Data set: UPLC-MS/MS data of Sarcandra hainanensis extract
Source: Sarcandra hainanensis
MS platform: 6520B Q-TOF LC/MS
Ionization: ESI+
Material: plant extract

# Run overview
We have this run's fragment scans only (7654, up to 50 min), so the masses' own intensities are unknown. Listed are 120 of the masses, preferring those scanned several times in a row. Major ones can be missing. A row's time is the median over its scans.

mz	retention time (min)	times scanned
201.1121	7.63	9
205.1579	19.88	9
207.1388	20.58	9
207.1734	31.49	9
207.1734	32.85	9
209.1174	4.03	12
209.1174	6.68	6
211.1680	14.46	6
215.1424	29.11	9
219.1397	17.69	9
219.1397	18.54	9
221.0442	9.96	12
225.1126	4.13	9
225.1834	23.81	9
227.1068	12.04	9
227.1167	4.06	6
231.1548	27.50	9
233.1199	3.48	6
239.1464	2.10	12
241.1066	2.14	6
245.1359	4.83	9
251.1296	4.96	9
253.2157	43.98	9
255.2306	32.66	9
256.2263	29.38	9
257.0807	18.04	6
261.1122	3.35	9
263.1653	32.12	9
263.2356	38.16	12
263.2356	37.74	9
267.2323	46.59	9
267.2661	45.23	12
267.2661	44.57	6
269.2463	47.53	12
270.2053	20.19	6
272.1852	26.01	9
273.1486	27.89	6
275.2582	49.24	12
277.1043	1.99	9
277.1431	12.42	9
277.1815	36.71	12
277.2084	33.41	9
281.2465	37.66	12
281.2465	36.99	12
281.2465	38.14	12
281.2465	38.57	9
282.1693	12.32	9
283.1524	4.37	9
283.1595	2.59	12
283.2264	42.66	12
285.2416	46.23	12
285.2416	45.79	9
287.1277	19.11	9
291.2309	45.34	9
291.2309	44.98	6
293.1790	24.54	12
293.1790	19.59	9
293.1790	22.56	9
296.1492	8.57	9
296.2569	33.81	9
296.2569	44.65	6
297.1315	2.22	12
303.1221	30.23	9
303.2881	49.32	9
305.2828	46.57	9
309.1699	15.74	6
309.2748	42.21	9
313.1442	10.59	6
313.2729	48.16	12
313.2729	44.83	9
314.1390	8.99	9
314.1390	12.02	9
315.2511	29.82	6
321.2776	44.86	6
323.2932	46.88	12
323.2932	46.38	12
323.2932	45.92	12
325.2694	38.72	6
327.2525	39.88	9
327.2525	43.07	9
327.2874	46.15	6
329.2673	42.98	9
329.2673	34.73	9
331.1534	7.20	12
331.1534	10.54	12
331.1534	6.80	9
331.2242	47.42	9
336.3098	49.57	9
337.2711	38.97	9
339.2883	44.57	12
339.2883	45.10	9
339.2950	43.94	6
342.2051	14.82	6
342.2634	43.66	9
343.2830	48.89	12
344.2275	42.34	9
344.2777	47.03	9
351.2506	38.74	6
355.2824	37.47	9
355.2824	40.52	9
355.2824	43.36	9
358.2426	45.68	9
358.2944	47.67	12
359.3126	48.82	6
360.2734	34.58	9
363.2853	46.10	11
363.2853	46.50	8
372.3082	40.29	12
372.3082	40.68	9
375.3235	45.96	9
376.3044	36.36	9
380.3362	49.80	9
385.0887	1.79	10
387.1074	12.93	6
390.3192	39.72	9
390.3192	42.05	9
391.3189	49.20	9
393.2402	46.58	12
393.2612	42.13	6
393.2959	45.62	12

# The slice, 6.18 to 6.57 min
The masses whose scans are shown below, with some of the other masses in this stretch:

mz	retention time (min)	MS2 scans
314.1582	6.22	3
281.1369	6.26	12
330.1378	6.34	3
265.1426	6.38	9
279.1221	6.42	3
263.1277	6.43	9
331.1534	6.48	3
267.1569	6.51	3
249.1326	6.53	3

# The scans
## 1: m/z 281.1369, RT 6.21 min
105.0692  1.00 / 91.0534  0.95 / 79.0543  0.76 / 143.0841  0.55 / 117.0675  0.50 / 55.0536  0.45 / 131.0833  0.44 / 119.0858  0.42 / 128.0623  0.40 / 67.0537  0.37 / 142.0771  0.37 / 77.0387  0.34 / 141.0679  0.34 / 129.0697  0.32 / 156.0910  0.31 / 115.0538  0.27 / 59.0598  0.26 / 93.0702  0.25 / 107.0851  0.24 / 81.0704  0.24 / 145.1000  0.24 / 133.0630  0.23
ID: Ion C15H21O5+, likely [M+H]+ of C15H20O5; structure open. Likely class: Prenol lipids.
Structure candidates for C15H20O5 [M+H]+, most likely first: Artemisitene, C=C1C(=O)OC2OC3(C)CCC4C(C)CCC1C24OO3 0.18 | something else 0.82
Assigned peaks: 55.0536: C4H7+ | 67.0537: C5H7+ | 77.0387: C6H5+ | 79.0543: C6H7+ | 81.0704: C6H9+ | 91.0534: C7H7+ | 93.0702: C7H9+ | 105.0692: C8H9+ | 107.0851: C8H11+ | 115.0538: C9H7+ | 119.0858: C9H11+ | 133.0630: C9H9O+ | 141.0679: C11H9+ | 143.0841: C11H11+

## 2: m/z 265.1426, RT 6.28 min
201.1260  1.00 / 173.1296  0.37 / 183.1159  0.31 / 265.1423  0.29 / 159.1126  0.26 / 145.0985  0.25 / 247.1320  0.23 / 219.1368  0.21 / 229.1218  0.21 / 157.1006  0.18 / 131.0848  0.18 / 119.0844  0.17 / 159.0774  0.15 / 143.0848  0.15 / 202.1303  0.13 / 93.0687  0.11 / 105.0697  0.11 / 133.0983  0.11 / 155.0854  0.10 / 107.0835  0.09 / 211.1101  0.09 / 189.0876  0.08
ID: Ion C15H21O4+, likely [M+H]+ of C15H20O4; structure open. Likely class: Prenol lipids.
Assigned peaks: 93.0687: C7H9+ | 105.0697: C8H9+ | 107.0835: C8H11+ | 119.0844: C9H11+ | 143.0848: C11H11+ | 155.0854: C12H11+ | 157.1006: C12H13+ | 183.1159: C14H15+ | 201.1260: C14H17O+ (CH2O2 + H2O lost) | 211.1101: C15H15O+ (3 H2O lost) | 219.1368: C14H19O2+ (CH2O2 lost) | 229.1218: C15H17O2+ (2 H2O lost) | 247.1320: C15H19O3+ (H2O lost) | 265.1423: C15H21O4+ precursor

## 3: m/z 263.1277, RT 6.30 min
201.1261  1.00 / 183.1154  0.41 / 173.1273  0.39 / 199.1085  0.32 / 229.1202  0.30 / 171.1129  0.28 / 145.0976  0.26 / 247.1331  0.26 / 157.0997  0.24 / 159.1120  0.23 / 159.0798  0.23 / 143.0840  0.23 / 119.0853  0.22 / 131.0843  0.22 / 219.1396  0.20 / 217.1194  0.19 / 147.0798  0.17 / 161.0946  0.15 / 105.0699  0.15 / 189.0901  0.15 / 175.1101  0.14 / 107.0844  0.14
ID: Ion formula C15H19O4+; adduct and structure open.
Assigned peaks: 105.0699: C8H9+ | 107.0844: C8H11+ | 119.0853: C9H11+ | 143.0840: C11H11+ | 147.0798: C10H11O+ | 157.0997: C12H13+ | 159.0798: C11H11O+ | 161.0946: C11H13O+ | 175.1101: C12H15O+ (C3H4O3 lost) | 183.1154: C14H15+ (CH4O4 lost) | 189.0901: C12H13O2+ (C3H6O2 lost) | 201.1261: C14H17O+ (CH2O3 lost) | 217.1194: C14H17O2+ (CH2O2 lost)

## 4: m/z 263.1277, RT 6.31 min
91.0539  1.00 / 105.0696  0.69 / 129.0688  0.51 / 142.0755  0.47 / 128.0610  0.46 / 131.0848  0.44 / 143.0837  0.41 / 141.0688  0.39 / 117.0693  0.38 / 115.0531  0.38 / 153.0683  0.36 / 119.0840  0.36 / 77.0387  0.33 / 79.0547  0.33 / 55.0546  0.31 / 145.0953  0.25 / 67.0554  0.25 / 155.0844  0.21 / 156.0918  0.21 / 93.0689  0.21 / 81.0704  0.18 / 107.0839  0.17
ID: Ion C15H19O4+, likely [M+H]+ of C15H18O4; structure open. Likely class: Prenol lipids.
Assigned peaks: 55.0546: C4H7+ | 67.0554: C5H7+ | 77.0387: C6H5+ | 79.0547: C6H7+ | 81.0704: C6H9+ | 91.0539: C7H7+ | 93.0689: C7H9+ | 105.0696: C8H9+ | 107.0839: C8H11+ | 115.0531: C9H7+ | 117.0693: C9H9+ | 119.0840: C9H11+ | 141.0688: C11H9+ | 143.0837: C11H11+ | 153.0683: C12H9+ | 155.0844: C12H11+

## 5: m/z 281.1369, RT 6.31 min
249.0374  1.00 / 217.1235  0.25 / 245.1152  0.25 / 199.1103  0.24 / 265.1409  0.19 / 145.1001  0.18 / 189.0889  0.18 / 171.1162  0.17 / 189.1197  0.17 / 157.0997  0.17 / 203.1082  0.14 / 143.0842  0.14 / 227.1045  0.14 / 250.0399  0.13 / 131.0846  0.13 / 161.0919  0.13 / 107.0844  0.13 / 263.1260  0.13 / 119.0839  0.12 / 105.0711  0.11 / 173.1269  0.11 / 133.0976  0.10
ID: Ion C15H21O5+, likely [M+H]+ of C15H20O5; structure open.

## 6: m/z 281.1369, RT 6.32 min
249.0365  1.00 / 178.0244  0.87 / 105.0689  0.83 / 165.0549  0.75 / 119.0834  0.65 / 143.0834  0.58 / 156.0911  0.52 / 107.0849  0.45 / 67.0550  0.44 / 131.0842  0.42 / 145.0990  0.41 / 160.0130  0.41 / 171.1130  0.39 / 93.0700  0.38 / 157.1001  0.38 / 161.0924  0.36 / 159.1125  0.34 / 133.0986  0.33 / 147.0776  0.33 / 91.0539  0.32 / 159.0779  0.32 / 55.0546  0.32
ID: Ion C15H21O5+, likely [M+H]+ of C15H20O5; structure open.
Assigned peaks: 55.0546: C4H7+ | 67.0550: C5H7+ | 91.0539: C7H7+ | 93.0700: C7H9+ | 105.0689: C8H9+ | 107.0849: C8H11+ | 143.0834: C11H11+ | 157.1001: C12H13+ | 165.0549: C9H9O3+

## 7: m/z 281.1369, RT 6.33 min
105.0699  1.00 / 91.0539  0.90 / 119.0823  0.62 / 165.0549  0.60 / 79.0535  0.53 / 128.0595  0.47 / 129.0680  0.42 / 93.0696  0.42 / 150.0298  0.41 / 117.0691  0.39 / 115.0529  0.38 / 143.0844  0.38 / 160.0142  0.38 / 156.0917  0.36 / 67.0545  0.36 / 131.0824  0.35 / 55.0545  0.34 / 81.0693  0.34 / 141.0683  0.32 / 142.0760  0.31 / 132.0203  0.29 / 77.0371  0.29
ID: Ion C15H21O5+, likely [M+H]+ of C15H20O5; structure open. Likely class: Prenol lipids.
Structure candidates for C15H20O5 [M+H]+, most likely first: Artemisitene, C=C1C(=O)OC2OC3(C)CCC4C(C)CCC1C24OO3 0.17 | something else 0.83
Assigned peaks: 55.0545: C4H7+ | 67.0545: C5H7+ | 77.0371: C6H5+ | 79.0535: C6H7+ | 81.0693: C6H9+ | 91.0539: C7H7+ | 93.0696: C7H9+ | 105.0699: C8H9+ | 115.0529: C9H7+ | 117.0691: C9H9+ | 141.0683: C11H9+ | 143.0844: C11H11+ | 165.0549: C9H9O3+

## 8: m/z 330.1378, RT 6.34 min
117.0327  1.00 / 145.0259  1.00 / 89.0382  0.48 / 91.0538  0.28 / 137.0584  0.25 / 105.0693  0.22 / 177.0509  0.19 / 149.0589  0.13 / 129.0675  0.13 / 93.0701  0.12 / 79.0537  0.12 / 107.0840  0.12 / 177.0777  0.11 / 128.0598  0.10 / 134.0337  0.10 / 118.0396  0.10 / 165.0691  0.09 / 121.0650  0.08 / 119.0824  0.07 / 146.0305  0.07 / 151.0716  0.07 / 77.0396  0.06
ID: Fragments with one fitting formula: 93.0701 C7H9+, 91.0538 C7H7+, 89.0382 C7H5+. Often a marker: 91.0538 (benzyl or tropylium); isomers are possible.

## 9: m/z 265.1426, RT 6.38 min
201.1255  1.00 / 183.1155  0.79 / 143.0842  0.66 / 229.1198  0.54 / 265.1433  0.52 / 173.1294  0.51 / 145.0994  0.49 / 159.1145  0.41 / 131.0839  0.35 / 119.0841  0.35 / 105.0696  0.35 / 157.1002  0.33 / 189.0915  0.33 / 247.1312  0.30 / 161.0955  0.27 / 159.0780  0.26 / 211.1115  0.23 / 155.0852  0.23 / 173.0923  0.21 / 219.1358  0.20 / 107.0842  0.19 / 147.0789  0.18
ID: Ion formula C15H21O4+; adduct and structure open. Likely class: Prenol lipids.
Assigned peaks: 105.0696: C8H9+ | 107.0842: C8H11+ | 119.0841: C9H11+ | 143.0842: C11H11+ | 147.0789: C10H11O+ | 155.0852: C12H11+ | 157.1002: C12H13+ | 159.1145: C12H15+ | 161.0955: C11H13O+ | 183.1155: C14H15+ | 189.0915: C12H13O2+ (C3H8O2 lost) | 201.1255: C14H17O+ (CH2O2 + H2O lost) | 211.1115: C15H15O+ (3 H2O lost) | 219.1358: C14H19O2+ (CH2O2 lost) | 229.1198: C15H17O2+ (2 H2O lost) | 247.1312: C15H19O3+ (H2O lost) | 265.1433: C15H21O4+ precursor

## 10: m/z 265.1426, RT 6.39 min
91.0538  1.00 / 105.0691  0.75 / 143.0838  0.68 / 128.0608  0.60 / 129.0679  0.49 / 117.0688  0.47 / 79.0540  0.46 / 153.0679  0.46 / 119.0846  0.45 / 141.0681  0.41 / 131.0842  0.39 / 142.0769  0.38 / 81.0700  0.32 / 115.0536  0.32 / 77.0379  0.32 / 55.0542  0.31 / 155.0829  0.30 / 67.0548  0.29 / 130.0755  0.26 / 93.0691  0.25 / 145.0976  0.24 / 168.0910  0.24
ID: Ion C15H21O4+, likely [M+H]+ of C15H20O4; structure open. Likely class: Prenol lipids.
Structure candidates for C15H20O4 [M+H]+, most likely first: C=C1C(=O)OCC1CC=C(C)CC1CC(C)C(=O)O1 0.28 | something else 0.72
Assigned peaks: 55.0542: C4H7+ | 67.0548: C5H7+ | 77.0379: C6H5+ | 79.0540: C6H7+ | 81.0700: C6H9+ | 91.0538: C7H7+ | 93.0691: C7H9+ | 105.0691: C8H9+ | 115.0536: C9H7+ | 117.0688: C9H9+ | 119.0846: C9H11+ | 141.0681: C11H9+ | 143.0838: C11H11+ | 153.0679: C12H9+

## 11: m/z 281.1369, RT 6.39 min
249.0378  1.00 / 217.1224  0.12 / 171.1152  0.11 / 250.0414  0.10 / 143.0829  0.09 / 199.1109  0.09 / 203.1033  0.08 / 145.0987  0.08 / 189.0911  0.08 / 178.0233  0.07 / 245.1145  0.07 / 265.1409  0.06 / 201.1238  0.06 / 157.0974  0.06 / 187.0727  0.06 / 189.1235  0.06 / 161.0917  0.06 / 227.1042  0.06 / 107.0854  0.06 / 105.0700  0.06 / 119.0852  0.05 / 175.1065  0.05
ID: Ion formula C15H21O5+; adduct and structure open. This scan alone may not settle the call. Much of the strong signal is not assigned to this ion.

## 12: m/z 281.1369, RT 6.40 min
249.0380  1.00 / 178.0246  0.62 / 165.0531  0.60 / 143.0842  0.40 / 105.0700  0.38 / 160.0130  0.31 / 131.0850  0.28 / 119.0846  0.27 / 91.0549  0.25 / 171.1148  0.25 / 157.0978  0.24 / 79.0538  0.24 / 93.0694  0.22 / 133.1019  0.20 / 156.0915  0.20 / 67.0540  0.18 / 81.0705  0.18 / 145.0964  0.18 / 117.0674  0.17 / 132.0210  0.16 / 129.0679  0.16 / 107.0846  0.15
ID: Ion C15H21O5+, likely [M+H]+ of C15H20O5; structure open.
Assigned peaks: 67.0540: C5H7+ | 79.0538: C6H7+ | 81.0705: C6H9+ | 91.0549: C7H7+ | 93.0694: C7H9+ | 105.0700: C8H9+ | 107.0846: C8H11+ | 119.0846: C9H11+ | 143.0842: C11H11+ | 165.0531: C9H9O3+ | 171.1148: C13H15+

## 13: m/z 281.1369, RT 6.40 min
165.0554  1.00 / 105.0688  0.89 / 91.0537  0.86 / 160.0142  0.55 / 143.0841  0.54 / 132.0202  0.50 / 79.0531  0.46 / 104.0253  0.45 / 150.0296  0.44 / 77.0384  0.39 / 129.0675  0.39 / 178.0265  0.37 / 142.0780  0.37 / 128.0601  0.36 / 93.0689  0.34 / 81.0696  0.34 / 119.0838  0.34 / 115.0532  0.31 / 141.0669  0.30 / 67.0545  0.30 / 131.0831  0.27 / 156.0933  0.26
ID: Ion C15H21O5+, likely [M+H]+ of C15H20O5; structure open. Likely class: Prenol lipids.
Structure candidates for C15H20O5 [M+H]+, most likely first: Artemisitene, C=C1C(=O)OC2OC3(C)CCC4C(C)CCC1C24OO3 0.17 | something else 0.83
Assigned peaks: 67.0545: C5H7+ | 77.0384: C6H5+ | 79.0531: C6H7+ | 81.0696: C6H9+ | 91.0537: C7H7+ | 93.0689: C7H9+ | 105.0688: C8H9+ | 115.0532: C9H7+ | 119.0838: C9H11+ | 143.0841: C11H11+ | 165.0554: C9H9O3+

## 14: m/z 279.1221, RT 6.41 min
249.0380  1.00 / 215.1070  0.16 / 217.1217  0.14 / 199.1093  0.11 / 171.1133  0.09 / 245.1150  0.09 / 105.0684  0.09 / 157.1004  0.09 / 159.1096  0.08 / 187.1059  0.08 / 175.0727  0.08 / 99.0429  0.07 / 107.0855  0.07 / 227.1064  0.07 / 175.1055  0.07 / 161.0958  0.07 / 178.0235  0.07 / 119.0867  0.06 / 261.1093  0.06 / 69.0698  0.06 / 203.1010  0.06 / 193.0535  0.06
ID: Ion C15H19O5+, likely [M+H]+ of C15H18O5; structure open. Much of the strong signal is not assigned to this ion.

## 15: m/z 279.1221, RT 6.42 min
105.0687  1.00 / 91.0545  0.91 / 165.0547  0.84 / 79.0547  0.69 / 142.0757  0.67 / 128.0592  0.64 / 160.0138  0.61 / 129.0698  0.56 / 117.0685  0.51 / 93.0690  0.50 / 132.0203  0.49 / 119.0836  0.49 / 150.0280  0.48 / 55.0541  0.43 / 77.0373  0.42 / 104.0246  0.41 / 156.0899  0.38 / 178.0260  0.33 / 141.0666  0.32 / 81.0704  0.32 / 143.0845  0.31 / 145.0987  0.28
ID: Ion formula C15H19O5+; adduct and structure open.
Assigned peaks: 55.0541: C4H7+ | 77.0373: C6H5+ | 79.0547: C6H7+ | 81.0704: C6H9+ | 91.0545: C7H7+ | 93.0690: C7H9+ | 105.0687: C8H9+ | 117.0685: C9H9+ | 119.0836: C9H11+ | 143.0845: C11H11+ | 165.0547: C9H9O3+

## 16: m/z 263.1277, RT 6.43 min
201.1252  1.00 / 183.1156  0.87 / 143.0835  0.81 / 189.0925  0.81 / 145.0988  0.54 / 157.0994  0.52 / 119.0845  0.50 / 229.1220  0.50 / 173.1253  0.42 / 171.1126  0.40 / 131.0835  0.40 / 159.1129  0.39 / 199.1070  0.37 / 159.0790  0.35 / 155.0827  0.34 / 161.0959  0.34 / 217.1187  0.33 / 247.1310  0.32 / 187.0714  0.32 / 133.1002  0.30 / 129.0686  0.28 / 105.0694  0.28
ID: Ion formula C15H19O4+; adduct and structure open.
Assigned peaks: 105.0694: C8H9+ | 119.0845: C9H11+ | 143.0835: C11H11+ | 157.0994: C12H13+ | 159.0790: C11H11O+ | 161.0959: C11H13O+ | 183.1156: C14H15+ (CH4O4 lost) | 201.1252: C14H17O+ (CH2O3 lost)

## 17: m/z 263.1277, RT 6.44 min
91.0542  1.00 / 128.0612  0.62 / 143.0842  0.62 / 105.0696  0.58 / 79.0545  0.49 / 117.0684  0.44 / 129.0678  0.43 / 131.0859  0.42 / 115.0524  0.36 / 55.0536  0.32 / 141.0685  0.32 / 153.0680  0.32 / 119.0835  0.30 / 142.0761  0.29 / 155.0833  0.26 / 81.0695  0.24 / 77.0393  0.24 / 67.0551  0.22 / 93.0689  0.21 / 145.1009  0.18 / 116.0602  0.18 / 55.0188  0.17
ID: Ion C15H19O4+, likely [M+H]+ of C15H18O4; structure open. Likely class: Prenol lipids.
Assigned peaks: 55.0188: C3H3O+ | 55.0536: C4H7+ | 67.0551: C5H7+ | 77.0393: C6H5+ | 79.0545: C6H7+ | 81.0695: C6H9+ | 91.0542: C7H7+ | 93.0689: C7H9+ | 105.0696: C8H9+ | 115.0524: C9H7+ | 117.0684: C9H9+ | 119.0835: C9H11+ | 141.0685: C11H9+ | 143.0842: C11H11+ | 153.0680: C12H9+ | 155.0833: C12H11+

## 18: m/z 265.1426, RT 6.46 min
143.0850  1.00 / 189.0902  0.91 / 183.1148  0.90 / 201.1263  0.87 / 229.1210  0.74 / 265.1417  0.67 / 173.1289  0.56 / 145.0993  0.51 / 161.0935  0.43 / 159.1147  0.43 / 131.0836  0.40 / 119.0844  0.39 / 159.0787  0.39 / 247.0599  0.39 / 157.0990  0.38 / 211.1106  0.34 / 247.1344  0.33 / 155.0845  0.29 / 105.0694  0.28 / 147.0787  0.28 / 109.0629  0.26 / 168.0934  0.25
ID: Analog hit: Confertiflorin | C=C1C(=O)OC2C1C(OC(C)=O)CC(C)C1CCC(=O)C12C | [M+H]+ | delta -42.0106 | -C2H2O. Likely C15H20O4, observed as [M+H]+. Treat the relationship as a lead only.
Assigned peaks: 105.0694: C8H9+ | 109.0629: C7H9O+ | 119.0844: C9H11+ | 143.0850: C11H11+ | 147.0787: C10H11O+ | 155.0845: C12H11+ | 157.0990: C12H13+ | 159.0787: C11H11O+ | 159.1147: C12H15+ | 183.1148: C14H15+ | 189.0902: C12H13O2+ (C3H8O2 lost) | 201.1263: C14H17O+ (CH2O2 + H2O lost) | 211.1106: C15H15O+ (3 H2O lost) | 229.1210: C15H17O2+ (2 H2O lost) | 265.1417: C15H21O4+ precursor

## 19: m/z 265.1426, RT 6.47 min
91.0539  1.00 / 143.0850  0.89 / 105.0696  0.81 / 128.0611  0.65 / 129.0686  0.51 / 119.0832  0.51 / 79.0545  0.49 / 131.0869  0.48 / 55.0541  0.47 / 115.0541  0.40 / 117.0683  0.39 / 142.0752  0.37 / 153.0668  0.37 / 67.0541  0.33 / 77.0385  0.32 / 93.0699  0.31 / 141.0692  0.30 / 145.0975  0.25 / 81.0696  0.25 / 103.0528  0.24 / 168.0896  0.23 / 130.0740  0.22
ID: Ion C15H21O4+, likely [M+H]+ of C15H20O4; structure open. Likely class: Prenol lipids.
Structure candidates for C15H20O4 [M+H]+, most likely first: C=C1C(=O)OCC1CC=C(C)CC1CC(C)C(=O)O1 0.28 | something else 0.72
Assigned peaks: 55.0541: C4H7+ | 67.0541: C5H7+ | 77.0385: C6H5+ | 79.0545: C6H7+ | 81.0696: C6H9+ | 91.0539: C7H7+ | 93.0699: C7H9+ | 103.0528: C8H7+ | 105.0696: C8H9+ | 115.0541: C9H7+ | 117.0683: C9H9+ | 141.0692: C11H9+ | 143.0850: C11H11+

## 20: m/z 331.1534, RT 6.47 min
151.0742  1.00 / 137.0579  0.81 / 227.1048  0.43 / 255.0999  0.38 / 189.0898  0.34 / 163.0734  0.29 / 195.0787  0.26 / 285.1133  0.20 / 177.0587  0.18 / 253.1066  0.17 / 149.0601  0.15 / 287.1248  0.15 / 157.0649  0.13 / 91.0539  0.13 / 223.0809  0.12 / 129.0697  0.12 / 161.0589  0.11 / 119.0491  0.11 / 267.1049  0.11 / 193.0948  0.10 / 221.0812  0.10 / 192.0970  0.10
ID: Ion C19H23O5+, likely [M+H]+ of C19H22O5; structure open.
Assigned peaks: 91.0539: C7H7+ | 119.0491: C8H7O+ | 137.0579: C8H9O2+ | 149.0601: C9H9O2+ | 151.0742: C9H11O2+ | 157.0649: C11H9O+ | 161.0589: C10H9O2+ | 163.0734: C10H11O2+ | 189.0898: C12H13O2+ | 195.0787: C14H11O+ | 221.0812: C12H13O4+ | 227.1048: C15H15O2+ | 253.1066: C13H17O5+ (C6H6 lost) | 255.0999: C16H15O3+ (C3H8O2 lost) | 285.1133: C17H17O4+ (C2H6O lost) | 287.1248: C17H19O4+ (C2H4O lost)

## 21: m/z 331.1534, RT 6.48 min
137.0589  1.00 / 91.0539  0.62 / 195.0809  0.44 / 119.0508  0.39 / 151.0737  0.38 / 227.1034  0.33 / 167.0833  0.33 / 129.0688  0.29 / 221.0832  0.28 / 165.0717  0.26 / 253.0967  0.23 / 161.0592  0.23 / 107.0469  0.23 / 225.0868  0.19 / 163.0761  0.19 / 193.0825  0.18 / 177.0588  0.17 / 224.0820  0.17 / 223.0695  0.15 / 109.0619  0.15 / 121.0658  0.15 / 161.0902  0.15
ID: Ion C19H23O5+, likely [M+H]+ of C19H22O5; structure open.
Assigned peaks: 91.0539: C7H7+ | 137.0589: C8H9O2+ | 151.0737: C9H11O2+ | 161.0592: C10H9O2+ | 163.0761: C10H11O2+ | 167.0833: C13H11+ | 195.0809: C14H11O+ | 227.1034: C15H15O2+

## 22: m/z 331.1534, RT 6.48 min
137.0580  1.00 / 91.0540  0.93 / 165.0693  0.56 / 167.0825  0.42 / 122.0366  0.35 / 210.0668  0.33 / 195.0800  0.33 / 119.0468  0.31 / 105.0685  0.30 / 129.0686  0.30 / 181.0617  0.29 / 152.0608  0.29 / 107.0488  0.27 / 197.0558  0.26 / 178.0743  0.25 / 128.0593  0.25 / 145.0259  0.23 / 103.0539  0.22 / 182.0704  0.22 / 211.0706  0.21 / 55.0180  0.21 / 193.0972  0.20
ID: Ion C19H23O5+, likely [M+H]+ of C19H22O5; structure open.
Assigned peaks: 55.0180: C3H3O+ | 91.0540: C7H7+ | 103.0539: C8H7+ | 105.0685: C8H9+ | 107.0488: C7H7O+ | 137.0580: C8H9O2+ | 165.0693: C13H9+ | 195.0800: C14H11O+

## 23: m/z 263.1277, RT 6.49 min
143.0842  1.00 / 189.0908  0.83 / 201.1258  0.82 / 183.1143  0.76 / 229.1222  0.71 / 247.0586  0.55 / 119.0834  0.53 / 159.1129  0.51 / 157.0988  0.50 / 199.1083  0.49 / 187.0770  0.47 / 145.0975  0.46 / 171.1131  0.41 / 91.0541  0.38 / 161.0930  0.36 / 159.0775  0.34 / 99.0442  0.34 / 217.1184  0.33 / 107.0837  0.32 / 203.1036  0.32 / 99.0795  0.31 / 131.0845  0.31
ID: Ion formula C15H19O4+; adduct and structure open.
Assigned peaks: 91.0541: C7H7+ | 99.0442: C5H7O2+ | 99.0795: C6H11O+ | 107.0837: C8H11+ | 119.0834: C9H11+ | 143.0842: C11H11+ | 183.1143: C14H15+ (CH4O4 lost) | 189.0908: C12H13O2+ (C3H6O2 lost) | 201.1258: C14H17O+ (CH2O3 lost)

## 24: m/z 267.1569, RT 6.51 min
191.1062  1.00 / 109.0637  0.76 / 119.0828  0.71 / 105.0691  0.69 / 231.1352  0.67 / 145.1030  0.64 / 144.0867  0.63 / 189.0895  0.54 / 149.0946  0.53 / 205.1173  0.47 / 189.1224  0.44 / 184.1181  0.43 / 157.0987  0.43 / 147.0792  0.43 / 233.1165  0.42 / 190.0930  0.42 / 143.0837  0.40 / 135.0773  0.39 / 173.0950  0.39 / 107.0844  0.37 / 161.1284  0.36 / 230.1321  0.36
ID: Ion C15H23O4+, likely [M+H]+ of C15H22O4; structure open. Much of the strong signal is not assigned to this ion.

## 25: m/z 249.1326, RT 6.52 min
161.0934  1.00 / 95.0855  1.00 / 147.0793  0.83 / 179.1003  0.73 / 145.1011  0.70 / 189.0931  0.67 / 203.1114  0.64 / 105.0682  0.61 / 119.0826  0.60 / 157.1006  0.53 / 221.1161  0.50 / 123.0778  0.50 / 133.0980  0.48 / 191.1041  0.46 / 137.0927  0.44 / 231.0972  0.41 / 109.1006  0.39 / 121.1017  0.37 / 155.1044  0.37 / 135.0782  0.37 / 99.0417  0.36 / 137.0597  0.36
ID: Fragments with one fitting formula: 157.1006 C12H13+, 95.0855 C7H11+. Formula candidates: C12H17N4O2+, score 0.15.

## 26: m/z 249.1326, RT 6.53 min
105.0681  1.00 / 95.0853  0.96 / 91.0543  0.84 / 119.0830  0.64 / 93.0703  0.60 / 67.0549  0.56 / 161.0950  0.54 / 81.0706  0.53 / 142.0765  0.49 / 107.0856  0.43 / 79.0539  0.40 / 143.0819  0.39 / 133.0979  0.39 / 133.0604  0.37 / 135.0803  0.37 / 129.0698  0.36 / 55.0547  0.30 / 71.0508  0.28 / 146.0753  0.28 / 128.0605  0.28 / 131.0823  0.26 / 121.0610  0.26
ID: C11H21O6+ fits the precursor's mass; [M+H]+ of C11H20O6. Structure not assigned.
Assigned peaks: 55.0547: C4H7+ | 67.0549: C5H7+ | 79.0539: C6H7+ | 81.0706: C6H9+ | 91.0543: C7H7+ | 93.0703: C7H9+ | 95.0853: C7H11+ | 105.0681: C8H9+ | 107.0856: C8H11+ | 135.0803: C9H11O+

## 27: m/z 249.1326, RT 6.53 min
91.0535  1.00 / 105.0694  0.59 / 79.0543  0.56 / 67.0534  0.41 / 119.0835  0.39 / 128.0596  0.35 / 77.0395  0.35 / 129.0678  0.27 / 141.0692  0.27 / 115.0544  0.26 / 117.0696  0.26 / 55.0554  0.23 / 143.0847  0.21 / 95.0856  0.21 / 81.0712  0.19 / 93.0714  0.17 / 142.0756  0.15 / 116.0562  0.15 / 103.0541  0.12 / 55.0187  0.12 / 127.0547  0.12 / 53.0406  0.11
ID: Fragments with one fitting formula: 117.0696 C9H9+, 115.0544 C9H7+, 105.0694 C8H9+, 103.0541 C8H7+, 95.0856 C7H11+, 79.0543 C6H7+, 55.0554 C4H7+, 55.0187 C3H3O+. Formula candidates: C12H17N4O2+, score 0.34. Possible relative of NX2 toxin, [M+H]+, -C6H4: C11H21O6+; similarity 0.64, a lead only.

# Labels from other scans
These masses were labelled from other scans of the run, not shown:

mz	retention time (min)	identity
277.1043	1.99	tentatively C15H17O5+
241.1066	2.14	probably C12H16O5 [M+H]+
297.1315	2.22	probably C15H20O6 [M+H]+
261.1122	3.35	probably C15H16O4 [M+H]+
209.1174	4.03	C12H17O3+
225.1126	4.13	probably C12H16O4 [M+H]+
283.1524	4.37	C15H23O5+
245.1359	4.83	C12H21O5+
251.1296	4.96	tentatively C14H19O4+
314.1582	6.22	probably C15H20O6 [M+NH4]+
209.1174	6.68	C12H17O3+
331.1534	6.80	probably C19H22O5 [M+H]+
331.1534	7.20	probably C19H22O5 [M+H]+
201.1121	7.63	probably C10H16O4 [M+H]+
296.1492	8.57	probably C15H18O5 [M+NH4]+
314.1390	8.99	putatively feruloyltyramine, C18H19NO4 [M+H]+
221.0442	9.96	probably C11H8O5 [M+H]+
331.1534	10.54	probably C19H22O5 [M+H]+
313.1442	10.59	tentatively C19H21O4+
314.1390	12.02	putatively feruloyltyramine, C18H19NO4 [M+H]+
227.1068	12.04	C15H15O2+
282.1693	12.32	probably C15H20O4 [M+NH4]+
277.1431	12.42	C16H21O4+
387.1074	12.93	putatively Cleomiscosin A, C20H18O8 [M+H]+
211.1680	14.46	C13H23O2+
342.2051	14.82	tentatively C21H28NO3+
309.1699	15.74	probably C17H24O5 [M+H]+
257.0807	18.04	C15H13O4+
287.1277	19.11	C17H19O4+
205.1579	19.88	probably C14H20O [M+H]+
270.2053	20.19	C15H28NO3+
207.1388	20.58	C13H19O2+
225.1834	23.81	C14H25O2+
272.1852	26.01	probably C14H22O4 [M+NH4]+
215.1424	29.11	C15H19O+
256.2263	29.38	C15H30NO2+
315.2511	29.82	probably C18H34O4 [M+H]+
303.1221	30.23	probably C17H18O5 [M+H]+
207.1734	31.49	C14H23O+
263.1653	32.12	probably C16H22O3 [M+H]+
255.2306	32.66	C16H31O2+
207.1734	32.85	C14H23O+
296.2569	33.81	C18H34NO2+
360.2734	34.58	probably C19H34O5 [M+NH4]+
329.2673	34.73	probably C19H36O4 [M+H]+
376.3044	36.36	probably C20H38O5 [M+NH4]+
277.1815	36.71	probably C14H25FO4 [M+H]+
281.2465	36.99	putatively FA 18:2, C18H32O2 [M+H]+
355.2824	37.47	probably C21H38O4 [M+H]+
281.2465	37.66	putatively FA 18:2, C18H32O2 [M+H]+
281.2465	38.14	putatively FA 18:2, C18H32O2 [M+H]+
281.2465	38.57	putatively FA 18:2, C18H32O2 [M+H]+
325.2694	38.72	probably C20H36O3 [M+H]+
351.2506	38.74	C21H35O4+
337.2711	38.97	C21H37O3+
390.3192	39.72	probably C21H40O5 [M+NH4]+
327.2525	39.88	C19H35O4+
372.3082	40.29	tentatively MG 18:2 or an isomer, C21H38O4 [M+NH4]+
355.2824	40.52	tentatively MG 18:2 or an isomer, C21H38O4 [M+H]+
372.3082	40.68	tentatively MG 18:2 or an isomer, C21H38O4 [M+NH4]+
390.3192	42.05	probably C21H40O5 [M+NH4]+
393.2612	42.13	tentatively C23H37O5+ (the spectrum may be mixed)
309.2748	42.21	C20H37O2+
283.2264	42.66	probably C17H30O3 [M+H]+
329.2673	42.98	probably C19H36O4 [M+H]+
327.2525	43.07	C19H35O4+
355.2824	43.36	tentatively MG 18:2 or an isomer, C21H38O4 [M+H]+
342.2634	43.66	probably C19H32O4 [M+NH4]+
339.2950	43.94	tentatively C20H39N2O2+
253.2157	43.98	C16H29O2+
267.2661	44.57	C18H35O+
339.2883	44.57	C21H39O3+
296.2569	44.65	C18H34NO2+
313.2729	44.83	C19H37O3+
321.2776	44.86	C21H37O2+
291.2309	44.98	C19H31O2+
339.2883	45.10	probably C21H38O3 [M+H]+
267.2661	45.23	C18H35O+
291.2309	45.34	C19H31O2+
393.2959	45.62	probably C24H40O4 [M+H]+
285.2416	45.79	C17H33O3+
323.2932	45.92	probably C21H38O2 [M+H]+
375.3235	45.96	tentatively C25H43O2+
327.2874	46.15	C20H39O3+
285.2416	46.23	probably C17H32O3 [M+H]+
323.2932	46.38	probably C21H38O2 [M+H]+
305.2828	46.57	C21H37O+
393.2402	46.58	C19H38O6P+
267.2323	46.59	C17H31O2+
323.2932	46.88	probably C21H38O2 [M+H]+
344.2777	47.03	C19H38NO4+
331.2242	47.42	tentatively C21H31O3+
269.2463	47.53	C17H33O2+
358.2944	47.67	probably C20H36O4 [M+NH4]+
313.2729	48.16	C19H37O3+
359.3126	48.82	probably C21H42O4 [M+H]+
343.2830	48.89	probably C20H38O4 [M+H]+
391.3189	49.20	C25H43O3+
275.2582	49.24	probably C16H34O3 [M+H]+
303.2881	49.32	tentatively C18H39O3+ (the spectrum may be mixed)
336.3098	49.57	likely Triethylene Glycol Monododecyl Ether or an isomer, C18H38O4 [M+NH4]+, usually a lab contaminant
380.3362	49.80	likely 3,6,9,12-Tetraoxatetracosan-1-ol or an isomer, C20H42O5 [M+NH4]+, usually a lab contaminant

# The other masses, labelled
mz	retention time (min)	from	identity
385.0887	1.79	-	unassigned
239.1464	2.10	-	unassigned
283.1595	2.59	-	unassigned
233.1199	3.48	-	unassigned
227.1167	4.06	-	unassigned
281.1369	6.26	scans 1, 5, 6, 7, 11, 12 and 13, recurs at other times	probably C15H20O5 [M+H]+ (perhaps background, or a peak's tail)
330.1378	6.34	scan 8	unassigned
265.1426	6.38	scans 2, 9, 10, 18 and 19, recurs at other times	probably C15H20O4 [M+H]+ (perhaps background, or a peak's tail)
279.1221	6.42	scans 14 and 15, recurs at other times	probably C15H18O5 [M+H]+ (the spectrum may be mixed) (perhaps background, or a peak's tail)
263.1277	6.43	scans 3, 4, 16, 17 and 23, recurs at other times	probably C15H18O4 [M+H]+ (perhaps background, or a peak's tail)
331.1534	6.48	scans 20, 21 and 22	probably C19H22O5 [M+H]+
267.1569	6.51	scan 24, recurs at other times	probably C15H22O4 [M+H]+ (the spectrum may be mixed) (perhaps background, or a peak's tail)
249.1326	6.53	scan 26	probably C11H20O6 [M+H]+
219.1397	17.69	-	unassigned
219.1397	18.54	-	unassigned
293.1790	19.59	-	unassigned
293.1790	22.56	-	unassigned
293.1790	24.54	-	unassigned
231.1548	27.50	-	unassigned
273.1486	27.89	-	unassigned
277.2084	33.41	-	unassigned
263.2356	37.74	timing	probably [M+H-H2O]+ of the molecule that gives 281.2465 (putatively FA 18:2)
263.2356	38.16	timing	probably [M+H-H2O]+ of the molecule that gives 281.2465 (putatively FA 18:2)
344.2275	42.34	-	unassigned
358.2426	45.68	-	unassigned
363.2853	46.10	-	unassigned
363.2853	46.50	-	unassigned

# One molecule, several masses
- At 37.66 min, 2 masses probably come from one molecule, putatively FA 18:2 (C18H32O2): 281.2465 [M+H]+ and 263.2356 [M+H-H2O]+.
- At 38.14 min, 2 masses probably come from one molecule, putatively FA 18:2 (C18H32O2): 281.2465 [M+H]+ and 263.2356 [M+H-H2O]+.